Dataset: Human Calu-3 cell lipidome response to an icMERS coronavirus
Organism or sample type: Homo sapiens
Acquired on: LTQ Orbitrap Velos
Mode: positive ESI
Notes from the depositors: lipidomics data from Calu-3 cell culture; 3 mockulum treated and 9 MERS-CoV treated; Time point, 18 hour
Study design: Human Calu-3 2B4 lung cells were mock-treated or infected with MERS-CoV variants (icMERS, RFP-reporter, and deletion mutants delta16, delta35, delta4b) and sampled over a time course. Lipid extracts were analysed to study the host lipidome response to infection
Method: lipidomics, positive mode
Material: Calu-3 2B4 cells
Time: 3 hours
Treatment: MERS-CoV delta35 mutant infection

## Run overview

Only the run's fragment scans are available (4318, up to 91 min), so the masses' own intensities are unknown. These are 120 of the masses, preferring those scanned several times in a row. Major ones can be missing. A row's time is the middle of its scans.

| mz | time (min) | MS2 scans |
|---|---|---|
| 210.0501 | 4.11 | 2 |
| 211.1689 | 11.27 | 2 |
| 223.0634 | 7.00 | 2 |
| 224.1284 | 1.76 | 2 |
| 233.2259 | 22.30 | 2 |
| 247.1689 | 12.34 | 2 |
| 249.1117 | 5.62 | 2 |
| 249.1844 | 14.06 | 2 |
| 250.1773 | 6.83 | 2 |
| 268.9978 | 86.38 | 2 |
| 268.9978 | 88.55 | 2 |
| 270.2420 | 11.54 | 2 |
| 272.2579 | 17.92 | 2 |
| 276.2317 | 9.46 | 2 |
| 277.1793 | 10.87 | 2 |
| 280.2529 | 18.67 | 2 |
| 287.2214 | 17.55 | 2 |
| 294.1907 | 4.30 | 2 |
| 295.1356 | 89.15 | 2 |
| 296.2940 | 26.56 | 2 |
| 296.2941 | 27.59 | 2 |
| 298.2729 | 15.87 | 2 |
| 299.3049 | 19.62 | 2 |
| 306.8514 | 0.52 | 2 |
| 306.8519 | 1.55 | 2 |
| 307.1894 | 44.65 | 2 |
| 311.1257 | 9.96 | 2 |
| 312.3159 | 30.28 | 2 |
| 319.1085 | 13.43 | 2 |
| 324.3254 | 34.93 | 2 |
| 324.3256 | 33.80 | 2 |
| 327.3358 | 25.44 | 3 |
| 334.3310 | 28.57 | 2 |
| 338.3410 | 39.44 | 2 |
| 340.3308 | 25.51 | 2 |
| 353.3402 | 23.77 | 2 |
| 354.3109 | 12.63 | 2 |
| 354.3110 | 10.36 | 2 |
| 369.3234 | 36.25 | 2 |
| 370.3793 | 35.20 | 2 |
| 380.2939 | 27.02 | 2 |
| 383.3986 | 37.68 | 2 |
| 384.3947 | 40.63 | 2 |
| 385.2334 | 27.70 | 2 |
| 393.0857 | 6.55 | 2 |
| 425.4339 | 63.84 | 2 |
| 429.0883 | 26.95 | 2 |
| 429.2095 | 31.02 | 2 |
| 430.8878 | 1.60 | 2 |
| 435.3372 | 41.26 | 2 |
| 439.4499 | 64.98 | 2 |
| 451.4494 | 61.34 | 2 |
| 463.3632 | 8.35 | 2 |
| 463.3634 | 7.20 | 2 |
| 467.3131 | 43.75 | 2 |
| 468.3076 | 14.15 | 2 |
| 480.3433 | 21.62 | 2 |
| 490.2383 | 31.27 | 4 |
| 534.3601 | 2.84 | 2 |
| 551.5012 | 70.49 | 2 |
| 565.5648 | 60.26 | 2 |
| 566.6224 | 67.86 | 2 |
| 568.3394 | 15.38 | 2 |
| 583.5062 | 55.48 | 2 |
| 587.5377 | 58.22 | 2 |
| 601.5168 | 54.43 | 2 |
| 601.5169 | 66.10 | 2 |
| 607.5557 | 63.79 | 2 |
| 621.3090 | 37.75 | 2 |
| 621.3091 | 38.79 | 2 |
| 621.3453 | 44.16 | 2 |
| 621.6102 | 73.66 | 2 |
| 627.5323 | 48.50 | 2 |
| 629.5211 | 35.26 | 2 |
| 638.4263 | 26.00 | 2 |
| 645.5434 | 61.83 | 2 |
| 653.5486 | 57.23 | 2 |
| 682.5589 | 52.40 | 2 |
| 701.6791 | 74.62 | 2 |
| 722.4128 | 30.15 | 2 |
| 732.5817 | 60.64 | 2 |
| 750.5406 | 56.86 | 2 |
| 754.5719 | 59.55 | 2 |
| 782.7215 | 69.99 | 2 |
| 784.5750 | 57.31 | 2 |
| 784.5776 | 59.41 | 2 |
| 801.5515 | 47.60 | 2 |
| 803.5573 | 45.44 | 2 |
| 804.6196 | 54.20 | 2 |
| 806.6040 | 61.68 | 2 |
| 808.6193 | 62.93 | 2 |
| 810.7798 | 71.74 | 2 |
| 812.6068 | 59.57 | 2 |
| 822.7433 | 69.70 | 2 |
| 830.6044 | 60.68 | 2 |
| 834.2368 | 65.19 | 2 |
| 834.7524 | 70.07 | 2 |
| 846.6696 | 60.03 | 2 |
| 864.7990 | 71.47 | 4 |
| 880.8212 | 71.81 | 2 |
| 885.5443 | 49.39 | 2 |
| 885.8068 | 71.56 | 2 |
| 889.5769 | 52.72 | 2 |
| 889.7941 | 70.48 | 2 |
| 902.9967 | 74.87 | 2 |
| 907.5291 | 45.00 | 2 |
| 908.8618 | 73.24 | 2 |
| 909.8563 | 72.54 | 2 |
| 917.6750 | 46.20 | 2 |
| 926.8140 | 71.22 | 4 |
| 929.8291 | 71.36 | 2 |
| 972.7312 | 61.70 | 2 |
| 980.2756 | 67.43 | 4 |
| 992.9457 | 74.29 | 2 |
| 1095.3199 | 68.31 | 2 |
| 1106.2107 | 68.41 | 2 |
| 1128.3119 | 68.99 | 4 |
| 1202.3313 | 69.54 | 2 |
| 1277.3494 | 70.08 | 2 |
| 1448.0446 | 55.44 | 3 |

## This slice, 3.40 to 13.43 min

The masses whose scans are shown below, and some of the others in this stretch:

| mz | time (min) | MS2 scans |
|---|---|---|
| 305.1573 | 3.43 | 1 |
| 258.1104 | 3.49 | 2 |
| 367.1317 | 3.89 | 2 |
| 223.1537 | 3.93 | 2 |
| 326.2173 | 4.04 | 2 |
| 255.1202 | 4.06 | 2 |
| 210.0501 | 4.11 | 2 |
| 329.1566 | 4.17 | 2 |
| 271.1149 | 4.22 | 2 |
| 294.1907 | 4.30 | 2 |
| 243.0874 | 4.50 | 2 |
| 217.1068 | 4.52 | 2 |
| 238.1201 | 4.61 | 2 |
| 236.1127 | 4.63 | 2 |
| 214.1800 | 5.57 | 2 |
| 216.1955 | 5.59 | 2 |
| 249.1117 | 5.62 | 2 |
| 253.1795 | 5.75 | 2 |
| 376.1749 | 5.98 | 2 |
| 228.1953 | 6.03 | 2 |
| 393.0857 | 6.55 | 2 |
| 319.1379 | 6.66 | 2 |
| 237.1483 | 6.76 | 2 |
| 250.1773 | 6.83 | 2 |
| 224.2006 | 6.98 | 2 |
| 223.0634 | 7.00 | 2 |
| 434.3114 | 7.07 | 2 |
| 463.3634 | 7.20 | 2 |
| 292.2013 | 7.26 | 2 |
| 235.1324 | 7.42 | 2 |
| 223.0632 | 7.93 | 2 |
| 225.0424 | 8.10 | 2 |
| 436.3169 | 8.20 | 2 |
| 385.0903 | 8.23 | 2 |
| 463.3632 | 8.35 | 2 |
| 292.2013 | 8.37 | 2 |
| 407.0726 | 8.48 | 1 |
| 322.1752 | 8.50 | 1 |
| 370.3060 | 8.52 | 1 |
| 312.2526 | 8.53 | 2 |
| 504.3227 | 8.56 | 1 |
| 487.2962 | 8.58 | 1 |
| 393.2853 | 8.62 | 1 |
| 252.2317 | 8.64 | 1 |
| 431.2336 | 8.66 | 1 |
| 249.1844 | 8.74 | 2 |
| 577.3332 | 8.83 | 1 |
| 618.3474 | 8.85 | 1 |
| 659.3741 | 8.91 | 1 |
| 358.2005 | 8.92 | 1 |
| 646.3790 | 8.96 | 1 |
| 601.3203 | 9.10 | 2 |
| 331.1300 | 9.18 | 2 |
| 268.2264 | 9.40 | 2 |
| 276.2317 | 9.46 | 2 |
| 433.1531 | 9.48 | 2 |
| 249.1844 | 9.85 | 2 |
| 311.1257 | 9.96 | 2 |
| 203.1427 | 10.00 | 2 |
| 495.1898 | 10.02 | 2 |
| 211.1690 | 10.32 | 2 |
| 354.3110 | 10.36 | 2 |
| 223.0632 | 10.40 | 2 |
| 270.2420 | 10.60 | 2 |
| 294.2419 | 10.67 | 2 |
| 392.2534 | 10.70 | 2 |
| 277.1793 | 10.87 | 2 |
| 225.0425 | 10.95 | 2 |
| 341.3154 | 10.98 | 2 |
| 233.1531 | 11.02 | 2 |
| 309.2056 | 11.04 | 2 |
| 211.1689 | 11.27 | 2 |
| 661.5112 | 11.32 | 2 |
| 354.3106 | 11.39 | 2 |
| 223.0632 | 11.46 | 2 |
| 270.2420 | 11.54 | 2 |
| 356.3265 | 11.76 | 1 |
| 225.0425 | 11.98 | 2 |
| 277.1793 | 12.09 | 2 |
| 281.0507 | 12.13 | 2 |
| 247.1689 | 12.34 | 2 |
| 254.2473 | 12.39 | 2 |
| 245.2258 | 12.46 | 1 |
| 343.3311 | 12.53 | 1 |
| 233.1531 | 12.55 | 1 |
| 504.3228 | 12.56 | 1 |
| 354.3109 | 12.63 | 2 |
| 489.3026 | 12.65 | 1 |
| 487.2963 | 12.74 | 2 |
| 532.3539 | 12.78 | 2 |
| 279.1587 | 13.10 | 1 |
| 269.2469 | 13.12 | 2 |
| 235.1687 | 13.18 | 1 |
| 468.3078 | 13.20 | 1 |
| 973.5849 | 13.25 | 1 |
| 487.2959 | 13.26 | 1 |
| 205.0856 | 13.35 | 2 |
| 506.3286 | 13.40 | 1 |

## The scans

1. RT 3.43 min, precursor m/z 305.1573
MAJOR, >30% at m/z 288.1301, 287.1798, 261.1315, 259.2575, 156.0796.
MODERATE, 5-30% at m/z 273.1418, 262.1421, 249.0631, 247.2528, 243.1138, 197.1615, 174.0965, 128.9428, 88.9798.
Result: Ion formula probably C12H26NaO7+. Another ion of the same compound would help confirm this.

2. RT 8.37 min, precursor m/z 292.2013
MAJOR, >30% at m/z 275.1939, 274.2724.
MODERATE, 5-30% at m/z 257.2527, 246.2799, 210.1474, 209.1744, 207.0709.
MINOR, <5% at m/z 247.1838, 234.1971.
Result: Ion formula probably C16H26N3O2+. A better scan would help confirm this.

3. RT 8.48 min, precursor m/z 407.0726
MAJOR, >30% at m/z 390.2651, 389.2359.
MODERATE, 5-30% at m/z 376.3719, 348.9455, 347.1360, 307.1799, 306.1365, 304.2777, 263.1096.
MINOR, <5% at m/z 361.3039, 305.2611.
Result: Ion formula probably C20H16NaO8+. Another ion of the same compound would help confirm this. Some main peaks are unassigned, so the spectrum may be mixed.

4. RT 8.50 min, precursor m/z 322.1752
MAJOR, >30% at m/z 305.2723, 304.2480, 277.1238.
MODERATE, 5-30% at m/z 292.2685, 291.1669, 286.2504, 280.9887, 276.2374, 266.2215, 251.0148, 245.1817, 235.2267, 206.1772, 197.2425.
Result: Ion formula probably C16H24N3O4+. A better scan would help confirm this.

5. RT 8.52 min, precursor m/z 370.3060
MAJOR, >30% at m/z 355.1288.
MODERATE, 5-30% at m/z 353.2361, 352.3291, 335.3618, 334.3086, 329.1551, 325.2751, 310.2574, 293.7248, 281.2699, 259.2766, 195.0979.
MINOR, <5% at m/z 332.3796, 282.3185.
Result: Composition C20H40N3O3+; not identified further. A better scan would help confirm this. Some main peaks are unassigned, so the spectrum may be mixed.

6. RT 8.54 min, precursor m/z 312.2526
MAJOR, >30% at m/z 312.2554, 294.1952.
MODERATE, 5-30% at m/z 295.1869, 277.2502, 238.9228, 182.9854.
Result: Ion formula probably C18H34NO3+. Another ion of the same compound would help confirm this. Some main peaks are unassigned, so the spectrum may be mixed.

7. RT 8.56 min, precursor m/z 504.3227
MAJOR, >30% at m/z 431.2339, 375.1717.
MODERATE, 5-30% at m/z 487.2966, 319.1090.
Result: Ion formula probably C29H47NO4P+.
Possible structures for C29H43O4P [M+NH4]+ (probability): 47% CC(C)(C)c1cc2c(c(C(C)(C)C)c1)OP(=O)(O)Oc1c(cc(C(C)(C)C)cc1C(C)(C)C)C2; 53% none of these
Peaks: 487.2966 C29H44O4P+ (NH3 lost); 431.2339 C25H36O4P+ (C4H11N lost); 375.1717 C21H28O4P+; 319.1090 C17H20O4P+

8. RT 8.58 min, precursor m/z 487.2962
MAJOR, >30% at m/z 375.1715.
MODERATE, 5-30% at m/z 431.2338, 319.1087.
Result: [M+H]+ of C29H43O4P; best candidate, uncertain: CC(C)(C)c1cc2c(c(C(C)(C)C)c1)OP(=O)(O)Oc1c(cc(C(C)(C)C)cc1C(C)(C)C)C2. Class: Organic phosphoric acids and derivatives.
Possible structures for C29H43O4P [M+H]+ (probability): 54% CC(C)(C)c1cc2c(c(C(C)(C)C)c1)OP(=O)(O)Oc1c(cc(C(C)(C)C)cc1C(C)(C)C)C2; 4% CC(C)(C)c1ccc2c(C(C)(C)C)c1Cc1c(C(C)(C)C)ccc(c1C(C)(C)C)OP(=O)(O)O2; 4% COP1(=O)Oc2c(cc(C(C)(C)C)cc2C(C)(C)C)-c2cc(C(C)(C)C)cc(C(C)(C)C)c2O1; 4% CC(C)(C)c1cc2c(c(C(C)(C)C)c1)Cc1c(cc(C(C)(C)C)cc1C(C)(C)C)OP(=O)(O)O2; 34% none of these
Peaks: 431.2338 C25H36O4P+ (C4H8 lost); 375.1715 C21H28O4P+; 319.1087 C17H20O4P+

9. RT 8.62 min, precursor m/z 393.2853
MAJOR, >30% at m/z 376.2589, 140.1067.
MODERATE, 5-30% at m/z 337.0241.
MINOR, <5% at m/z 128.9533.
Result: Composition C21H37N4O3+; not identified further. A better scan would help confirm this.
Peaks: 376.2589 C21H34N3O3+ (NH3 lost); 140.1067 C8H14NO+

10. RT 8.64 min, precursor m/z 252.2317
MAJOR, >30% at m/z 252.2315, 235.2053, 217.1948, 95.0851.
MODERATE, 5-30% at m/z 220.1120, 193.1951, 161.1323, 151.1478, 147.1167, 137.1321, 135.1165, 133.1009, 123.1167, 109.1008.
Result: Ion C16H30NO+, likely [M+H]+ of C16H29NO; structure open. Class: Fatty Acyls.
Peaks: 252.2315 C16H30NO+ precursor; 235.2053 C16H27O+ (NH3 lost); 217.1948 C16H25+ (H2O + NH3 lost); 193.1951 C14H25+ (C2H5NO lost); 151.1478 C11H19+; 137.1321 C10H17+; 135.1165 C10H15+; 133.1009 C10H13+; 123.1167 C9H15+; 109.1008 C8H13+; 95.0851 C7H11+

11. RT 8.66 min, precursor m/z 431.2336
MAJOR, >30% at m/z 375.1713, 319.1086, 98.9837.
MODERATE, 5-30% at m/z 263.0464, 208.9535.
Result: Formula candidates: C25H36O4P+, score 0.36. Neutral losses: C4H8 to 375.1713.

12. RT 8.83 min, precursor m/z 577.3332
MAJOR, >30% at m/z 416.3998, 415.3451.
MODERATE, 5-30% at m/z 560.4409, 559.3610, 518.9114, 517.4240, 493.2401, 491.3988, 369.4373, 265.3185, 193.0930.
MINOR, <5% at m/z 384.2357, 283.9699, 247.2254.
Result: Composition C30H50NaO9+; not identified further. A better scan would help confirm this.

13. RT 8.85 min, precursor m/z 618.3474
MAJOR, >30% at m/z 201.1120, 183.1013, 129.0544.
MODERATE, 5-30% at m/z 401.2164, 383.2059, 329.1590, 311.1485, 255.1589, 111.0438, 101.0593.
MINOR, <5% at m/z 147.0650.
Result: [M+NH4]+ of C30H48O12; best candidate, uncertain: (AA-BD)3 cyclic, O=C1CCCCC(=O)OCCCCOC(=O)CCCCC(=O)OCCCCOC(=O)CCCCC(=O)OCCCCO1. Class: Carboxylic acids and derivatives.
Possible structures for C30H48O12 [M+NH4]+ (probability): 67% (AA-BD)3 cyclic, O=C1CCCCC(=O)OCCCCOC(=O)CCCCC(=O)OCCCCOC(=O)CCCCC(=O)OCCCCO1; 33% none of these
Peaks: 401.2164 C20H33O8+; 383.2059 C20H31O7+; 329.1590 C16H25O7+; 311.1485 C16H23O6+; 255.1589 C14H23O4+; 201.1120 C10H17O4+; 183.1013 C10H15O3+; 147.0650 C6H11O4+; 129.0544 C6H9O3+; 111.0438 C6H7O2+; 101.0593 C5H9O2+

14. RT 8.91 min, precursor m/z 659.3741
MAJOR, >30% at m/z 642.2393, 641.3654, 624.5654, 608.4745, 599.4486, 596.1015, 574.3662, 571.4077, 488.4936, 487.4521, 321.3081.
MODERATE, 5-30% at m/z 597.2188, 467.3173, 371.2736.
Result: Composition C32H55N2O12+; not identified further. Another ion of the same compound would help confirm this. Some main peaks are unassigned, so the spectrum may be mixed.

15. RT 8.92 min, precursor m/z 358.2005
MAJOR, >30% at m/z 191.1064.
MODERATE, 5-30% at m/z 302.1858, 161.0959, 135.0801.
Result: Likely Bisphenol A diglycidyl ether, CC(C)(c1ccc(OCC2CO2)cc1)c1ccc(OCC2CO2)cc1 (C21H24O4, [M+NH4]+). Class: Benzene and substituted derivatives.
Possible structures for C21H24O4 [M+NH4]+ (probability): 80% Bisphenol A diglycidyl ether, CC(C)(c1ccc(OCC2CO2)cc1)c1ccc(OCC2CO2)cc1; 20% none of these
Peaks: 191.1064 C12H15O2+; 161.0959 C11H13O+; 135.0801 C9H11O+

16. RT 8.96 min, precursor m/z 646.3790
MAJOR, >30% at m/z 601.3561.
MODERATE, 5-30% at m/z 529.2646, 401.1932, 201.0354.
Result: Not annotated.

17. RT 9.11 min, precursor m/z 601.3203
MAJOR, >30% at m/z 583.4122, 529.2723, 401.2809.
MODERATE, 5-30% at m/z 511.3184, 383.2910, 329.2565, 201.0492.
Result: Composition C30H49O12+; not identified further. A better scan would help confirm this. Some main peaks are unassigned, so the spectrum may be mixed.

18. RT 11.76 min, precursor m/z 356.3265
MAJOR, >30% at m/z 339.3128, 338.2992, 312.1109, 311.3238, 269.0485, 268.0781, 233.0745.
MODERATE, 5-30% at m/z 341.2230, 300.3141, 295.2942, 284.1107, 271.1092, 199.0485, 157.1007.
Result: No annotation.

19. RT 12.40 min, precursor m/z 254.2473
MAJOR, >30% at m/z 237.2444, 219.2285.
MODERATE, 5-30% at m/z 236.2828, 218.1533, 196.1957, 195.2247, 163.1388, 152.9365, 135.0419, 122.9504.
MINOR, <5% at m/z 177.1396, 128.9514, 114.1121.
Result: Ion formula probably C16H32NO+.

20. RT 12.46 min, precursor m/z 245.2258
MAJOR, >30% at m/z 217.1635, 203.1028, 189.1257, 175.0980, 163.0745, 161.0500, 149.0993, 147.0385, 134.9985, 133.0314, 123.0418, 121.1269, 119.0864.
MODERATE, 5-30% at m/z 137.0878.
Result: Composition C18H29+; not identified further. A better scan would help confirm this. Some main peaks are unassigned, so the spectrum may be mixed.

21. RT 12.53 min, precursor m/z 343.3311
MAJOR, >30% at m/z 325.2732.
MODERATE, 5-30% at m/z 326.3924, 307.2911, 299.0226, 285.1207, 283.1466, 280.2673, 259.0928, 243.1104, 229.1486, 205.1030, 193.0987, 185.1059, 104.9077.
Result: Ion formula probably C20H43N2O2+. A better scan would help confirm this.

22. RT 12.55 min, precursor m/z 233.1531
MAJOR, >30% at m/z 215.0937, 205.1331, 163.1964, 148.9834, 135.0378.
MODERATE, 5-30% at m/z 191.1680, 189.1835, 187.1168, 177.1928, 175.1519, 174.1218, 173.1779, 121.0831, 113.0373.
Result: Composition C15H21O2+; not identified further. A better scan would help confirm this. Some main peaks are unassigned, so the spectrum may be mixed.

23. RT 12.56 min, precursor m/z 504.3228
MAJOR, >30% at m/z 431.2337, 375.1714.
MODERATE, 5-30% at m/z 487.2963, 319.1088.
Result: Ion formula probably C29H47NO4P+.
Possible structures for C29H43O4P [M+NH4]+ (probability): 47% CC(C)(C)c1cc2c(c(C(C)(C)C)c1)OP(=O)(O)Oc1c(cc(C(C)(C)C)cc1C(C)(C)C)C2; 53% none of these
Peaks: 487.2963 C29H44O4P+ (NH3 lost); 431.2337 C25H36O4P+ (C4H11N lost); 375.1714 C21H28O4P+; 319.1088 C17H20O4P+

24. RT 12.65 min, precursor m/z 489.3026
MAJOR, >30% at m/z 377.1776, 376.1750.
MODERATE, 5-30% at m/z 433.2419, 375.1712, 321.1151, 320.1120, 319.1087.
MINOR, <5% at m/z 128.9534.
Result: Ion formula probably C29H44O4P+. What was isolated is the M+2 isotope of that ion.

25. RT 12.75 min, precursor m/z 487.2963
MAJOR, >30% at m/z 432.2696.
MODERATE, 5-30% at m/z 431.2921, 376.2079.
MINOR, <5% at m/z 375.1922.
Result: Composition C29H44O4P+; not identified further. A better scan would help confirm this.

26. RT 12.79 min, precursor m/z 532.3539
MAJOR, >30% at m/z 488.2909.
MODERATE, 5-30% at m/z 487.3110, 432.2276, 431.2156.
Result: Formula candidates: C31H51NO4P+, score 0.16.

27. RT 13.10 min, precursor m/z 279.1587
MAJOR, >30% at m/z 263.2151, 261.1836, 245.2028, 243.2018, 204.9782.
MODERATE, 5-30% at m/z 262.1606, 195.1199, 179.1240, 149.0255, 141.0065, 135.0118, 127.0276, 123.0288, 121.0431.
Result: Ion formula probably C16H23O4+. Some main peaks are unassigned, so the spectrum may be mixed.

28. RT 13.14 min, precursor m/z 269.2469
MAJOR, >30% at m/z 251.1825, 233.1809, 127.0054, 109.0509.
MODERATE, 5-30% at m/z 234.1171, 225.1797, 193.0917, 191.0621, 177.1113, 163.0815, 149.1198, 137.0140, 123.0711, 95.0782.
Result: Composition C17H33O2+; not identified further. A better scan would help confirm this. Some main peaks are unassigned, so the spectrum may be mixed.

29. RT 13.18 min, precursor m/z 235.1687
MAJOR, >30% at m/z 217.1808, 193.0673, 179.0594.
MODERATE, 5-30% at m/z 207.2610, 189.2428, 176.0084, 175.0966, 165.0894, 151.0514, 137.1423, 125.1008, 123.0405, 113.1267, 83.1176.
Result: Composition C15H23O2+; not identified further. A better scan would help confirm this. Some main peaks are unassigned, so the spectrum may be mixed.

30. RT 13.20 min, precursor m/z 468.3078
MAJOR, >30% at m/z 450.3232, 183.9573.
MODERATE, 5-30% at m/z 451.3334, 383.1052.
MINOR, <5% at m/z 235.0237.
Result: Ion formula probably C22H47NO7P+. Some main peaks are unassigned, so the spectrum may be mixed.

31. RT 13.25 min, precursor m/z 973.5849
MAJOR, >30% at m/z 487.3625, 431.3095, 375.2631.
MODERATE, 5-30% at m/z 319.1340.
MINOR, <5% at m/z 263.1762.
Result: Ion formula probably C58H87O8P2+. Another ion of the same compound would help confirm this.

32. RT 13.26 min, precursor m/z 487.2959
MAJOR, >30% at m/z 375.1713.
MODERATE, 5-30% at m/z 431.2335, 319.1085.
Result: [M+H]+ of C29H43O4P; best candidate, uncertain: CC(C)(C)c1cc2c(c(C(C)(C)C)c1)OP(=O)(O)Oc1c(cc(C(C)(C)C)cc1C(C)(C)C)C2. Class: Organic phosphoric acids and derivatives.
Possible structures for C29H43O4P [M+H]+ (probability): 53% CC(C)(C)c1cc2c(c(C(C)(C)C)c1)OP(=O)(O)Oc1c(cc(C(C)(C)C)cc1C(C)(C)C)C2; 4% CC(C)(C)c1ccc2c(C(C)(C)C)c1Cc1c(C(C)(C)C)ccc(c1C(C)(C)C)OP(=O)(O)O2; 4% COP1(=O)Oc2c(cc(C(C)(C)C)cc2C(C)(C)C)-c2cc(C(C)(C)C)cc(C(C)(C)C)c2O1; 4% CC(C)(C)c1cc2c(c(C(C)(C)C)c1)Cc1c(cc(C(C)(C)C)cc1C(C)(C)C)OP(=O)(O)O2; 35% none of these
Peaks: 431.2335 C25H36O4P+ (C4H8 lost); 375.1713 C21H28O4P+; 319.1085 C17H20O4P+

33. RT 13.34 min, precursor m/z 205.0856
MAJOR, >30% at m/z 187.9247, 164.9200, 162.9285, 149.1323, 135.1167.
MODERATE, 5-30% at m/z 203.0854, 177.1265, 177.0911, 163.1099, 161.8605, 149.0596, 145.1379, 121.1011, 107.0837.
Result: Composition C12H13O3+; not identified further. A better scan would help confirm this.

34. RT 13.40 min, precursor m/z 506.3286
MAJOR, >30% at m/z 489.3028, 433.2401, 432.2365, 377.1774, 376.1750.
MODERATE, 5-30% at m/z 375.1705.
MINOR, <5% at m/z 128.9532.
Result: Formula candidates: C29H48NO4S+, score 0.51; C23H49NNaO9+, score 0.15; C32H45ClN3+, score 0.14. Under C29H48NO4S+: assigned product ions: 489.3028 C29H45O4S+, 433.2401 C25H37O4S+, 377.1774 C21H29O4S+. Neutral losses: NH3 to 489.3028.

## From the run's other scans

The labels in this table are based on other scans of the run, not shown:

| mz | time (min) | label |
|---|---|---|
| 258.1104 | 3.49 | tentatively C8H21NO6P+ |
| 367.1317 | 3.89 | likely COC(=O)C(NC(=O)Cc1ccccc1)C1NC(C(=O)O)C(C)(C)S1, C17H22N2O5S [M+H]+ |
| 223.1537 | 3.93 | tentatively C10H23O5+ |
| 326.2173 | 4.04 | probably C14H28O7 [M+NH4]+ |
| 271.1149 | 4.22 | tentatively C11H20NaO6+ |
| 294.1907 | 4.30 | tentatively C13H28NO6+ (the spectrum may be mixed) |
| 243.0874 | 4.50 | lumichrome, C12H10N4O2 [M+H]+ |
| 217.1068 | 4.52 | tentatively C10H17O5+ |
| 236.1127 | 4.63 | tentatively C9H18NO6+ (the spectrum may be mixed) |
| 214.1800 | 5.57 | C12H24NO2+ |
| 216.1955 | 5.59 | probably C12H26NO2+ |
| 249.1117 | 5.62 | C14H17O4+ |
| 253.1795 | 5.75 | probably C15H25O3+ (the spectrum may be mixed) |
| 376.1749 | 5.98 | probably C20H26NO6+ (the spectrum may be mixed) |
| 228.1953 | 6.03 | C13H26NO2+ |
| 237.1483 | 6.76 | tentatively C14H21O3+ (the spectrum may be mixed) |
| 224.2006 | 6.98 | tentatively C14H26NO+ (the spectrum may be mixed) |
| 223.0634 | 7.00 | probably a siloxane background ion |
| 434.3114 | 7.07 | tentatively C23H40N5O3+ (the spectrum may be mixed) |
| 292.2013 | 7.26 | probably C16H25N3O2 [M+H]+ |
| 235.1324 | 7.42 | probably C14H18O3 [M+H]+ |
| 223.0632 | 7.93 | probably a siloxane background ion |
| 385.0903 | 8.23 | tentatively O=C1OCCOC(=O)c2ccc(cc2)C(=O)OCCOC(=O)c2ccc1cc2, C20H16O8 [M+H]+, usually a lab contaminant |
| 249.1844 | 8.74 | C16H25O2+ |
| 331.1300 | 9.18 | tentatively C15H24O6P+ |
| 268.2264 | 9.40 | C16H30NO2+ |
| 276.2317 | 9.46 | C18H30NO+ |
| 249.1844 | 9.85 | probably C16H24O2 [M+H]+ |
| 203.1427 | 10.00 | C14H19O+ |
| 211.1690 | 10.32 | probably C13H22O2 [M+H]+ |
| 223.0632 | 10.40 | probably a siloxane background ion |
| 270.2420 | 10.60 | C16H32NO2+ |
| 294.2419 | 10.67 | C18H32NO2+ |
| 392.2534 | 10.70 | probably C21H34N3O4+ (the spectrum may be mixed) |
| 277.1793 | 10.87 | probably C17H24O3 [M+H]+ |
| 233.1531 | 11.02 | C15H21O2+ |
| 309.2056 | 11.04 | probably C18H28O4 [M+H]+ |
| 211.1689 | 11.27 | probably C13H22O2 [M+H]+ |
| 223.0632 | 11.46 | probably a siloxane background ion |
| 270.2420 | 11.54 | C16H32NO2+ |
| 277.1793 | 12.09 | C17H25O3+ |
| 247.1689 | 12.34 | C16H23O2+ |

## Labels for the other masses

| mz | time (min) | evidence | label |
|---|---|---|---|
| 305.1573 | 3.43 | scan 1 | tentatively C12H26NaO7+ |
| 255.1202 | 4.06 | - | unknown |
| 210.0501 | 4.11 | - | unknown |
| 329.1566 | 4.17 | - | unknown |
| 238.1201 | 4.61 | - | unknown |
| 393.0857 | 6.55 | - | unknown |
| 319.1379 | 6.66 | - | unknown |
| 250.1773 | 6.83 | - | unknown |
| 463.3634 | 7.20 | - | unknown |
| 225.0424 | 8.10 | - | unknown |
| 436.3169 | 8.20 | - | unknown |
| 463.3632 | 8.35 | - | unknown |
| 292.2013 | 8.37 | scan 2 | tentatively C16H26N3O2+ |
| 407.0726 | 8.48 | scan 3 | tentatively C20H16NaO8+ (the spectrum may be mixed) |
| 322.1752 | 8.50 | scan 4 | tentatively C16H24N3O4+ |
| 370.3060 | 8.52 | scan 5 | probably C20H40N3O3+ (the spectrum may be mixed) |
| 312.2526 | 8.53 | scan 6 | tentatively C18H34NO3+ (the spectrum may be mixed) |
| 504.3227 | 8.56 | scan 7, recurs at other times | tentatively C29H47NO4P+ (perhaps background, or a peak's tail) |
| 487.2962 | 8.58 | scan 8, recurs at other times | tentatively CC(C)(C)c1cc2c(c(C(C)(C)C)c1)OP(=O)(O)Oc1c(cc(C(C)(C)C)cc1C(C)(C)C)C2, C29H43O4P [M+H]+, usually a lab contaminant (perhaps background, or a peak's tail) |
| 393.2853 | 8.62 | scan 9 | probably C21H37N4O3+ |
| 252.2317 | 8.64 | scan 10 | probably C16H29NO [M+H]+ |
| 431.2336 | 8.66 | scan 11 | unknown |
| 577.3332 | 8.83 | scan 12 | probably C30H50NaO9+ |
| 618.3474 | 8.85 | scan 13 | tentatively (AA-BD)3 cyclic, C30H48O12 [M+NH4]+, usually a lab contaminant |
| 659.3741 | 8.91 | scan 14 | probably C32H55N2O12+ (the spectrum may be mixed) |
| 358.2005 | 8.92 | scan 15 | likely Bisphenol A diglycidyl ether, C21H24O4 [M+NH4]+, usually a lab contaminant |
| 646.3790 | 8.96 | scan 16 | unknown |
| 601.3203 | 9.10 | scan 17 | probably C30H49O12+ (the spectrum may be mixed) |
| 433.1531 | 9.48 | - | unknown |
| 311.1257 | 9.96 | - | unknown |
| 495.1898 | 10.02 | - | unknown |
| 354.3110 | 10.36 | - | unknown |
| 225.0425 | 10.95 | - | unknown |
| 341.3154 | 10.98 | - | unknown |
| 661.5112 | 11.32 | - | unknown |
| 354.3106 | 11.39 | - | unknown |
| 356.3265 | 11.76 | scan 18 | unknown |
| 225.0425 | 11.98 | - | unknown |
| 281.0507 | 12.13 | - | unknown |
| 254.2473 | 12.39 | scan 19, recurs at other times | tentatively C16H32NO+ (perhaps background, or a peak's tail) |
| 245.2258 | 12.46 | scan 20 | probably C18H29+ (the spectrum may be mixed) |
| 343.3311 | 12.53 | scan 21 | tentatively C20H43N2O2+ |
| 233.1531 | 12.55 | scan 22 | probably C15H21O2+ (the spectrum may be mixed) |
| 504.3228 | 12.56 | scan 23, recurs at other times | tentatively C29H47NO4P+ (perhaps background, or a peak's tail) |
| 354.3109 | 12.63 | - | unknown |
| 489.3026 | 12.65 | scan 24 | perhaps an isotope peak of C29H44O4P+ |
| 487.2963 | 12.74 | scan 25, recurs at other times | probably C29H44O4P+ (perhaps background, or a peak's tail) |
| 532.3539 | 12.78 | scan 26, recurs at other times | unknown (perhaps background, or a peak's tail) |
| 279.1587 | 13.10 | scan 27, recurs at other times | tentatively C16H23O4+ (the spectrum may be mixed) (perhaps background, or a peak's tail) |
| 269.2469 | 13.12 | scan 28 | probably C17H33O2+ (the spectrum may be mixed) |
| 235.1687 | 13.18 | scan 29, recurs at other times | probably C15H23O2+ (the spectrum may be mixed) (perhaps background, or a peak's tail) |
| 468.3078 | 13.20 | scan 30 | tentatively C22H47NO7P+ (the spectrum may be mixed) |
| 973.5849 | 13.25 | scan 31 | tentatively C58H87O8P2+ |
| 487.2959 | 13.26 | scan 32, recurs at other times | tentatively CC(C)(C)c1cc2c(c(C(C)(C)C)c1)OP(=O)(O)Oc1c(cc(C(C)(C)C)cc1C(C)(C)C)C2, C29H43O4P [M+H]+, usually a lab contaminant (perhaps background, or a peak's tail) |
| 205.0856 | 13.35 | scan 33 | probably C12H13O3+ |
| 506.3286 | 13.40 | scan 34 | unknown |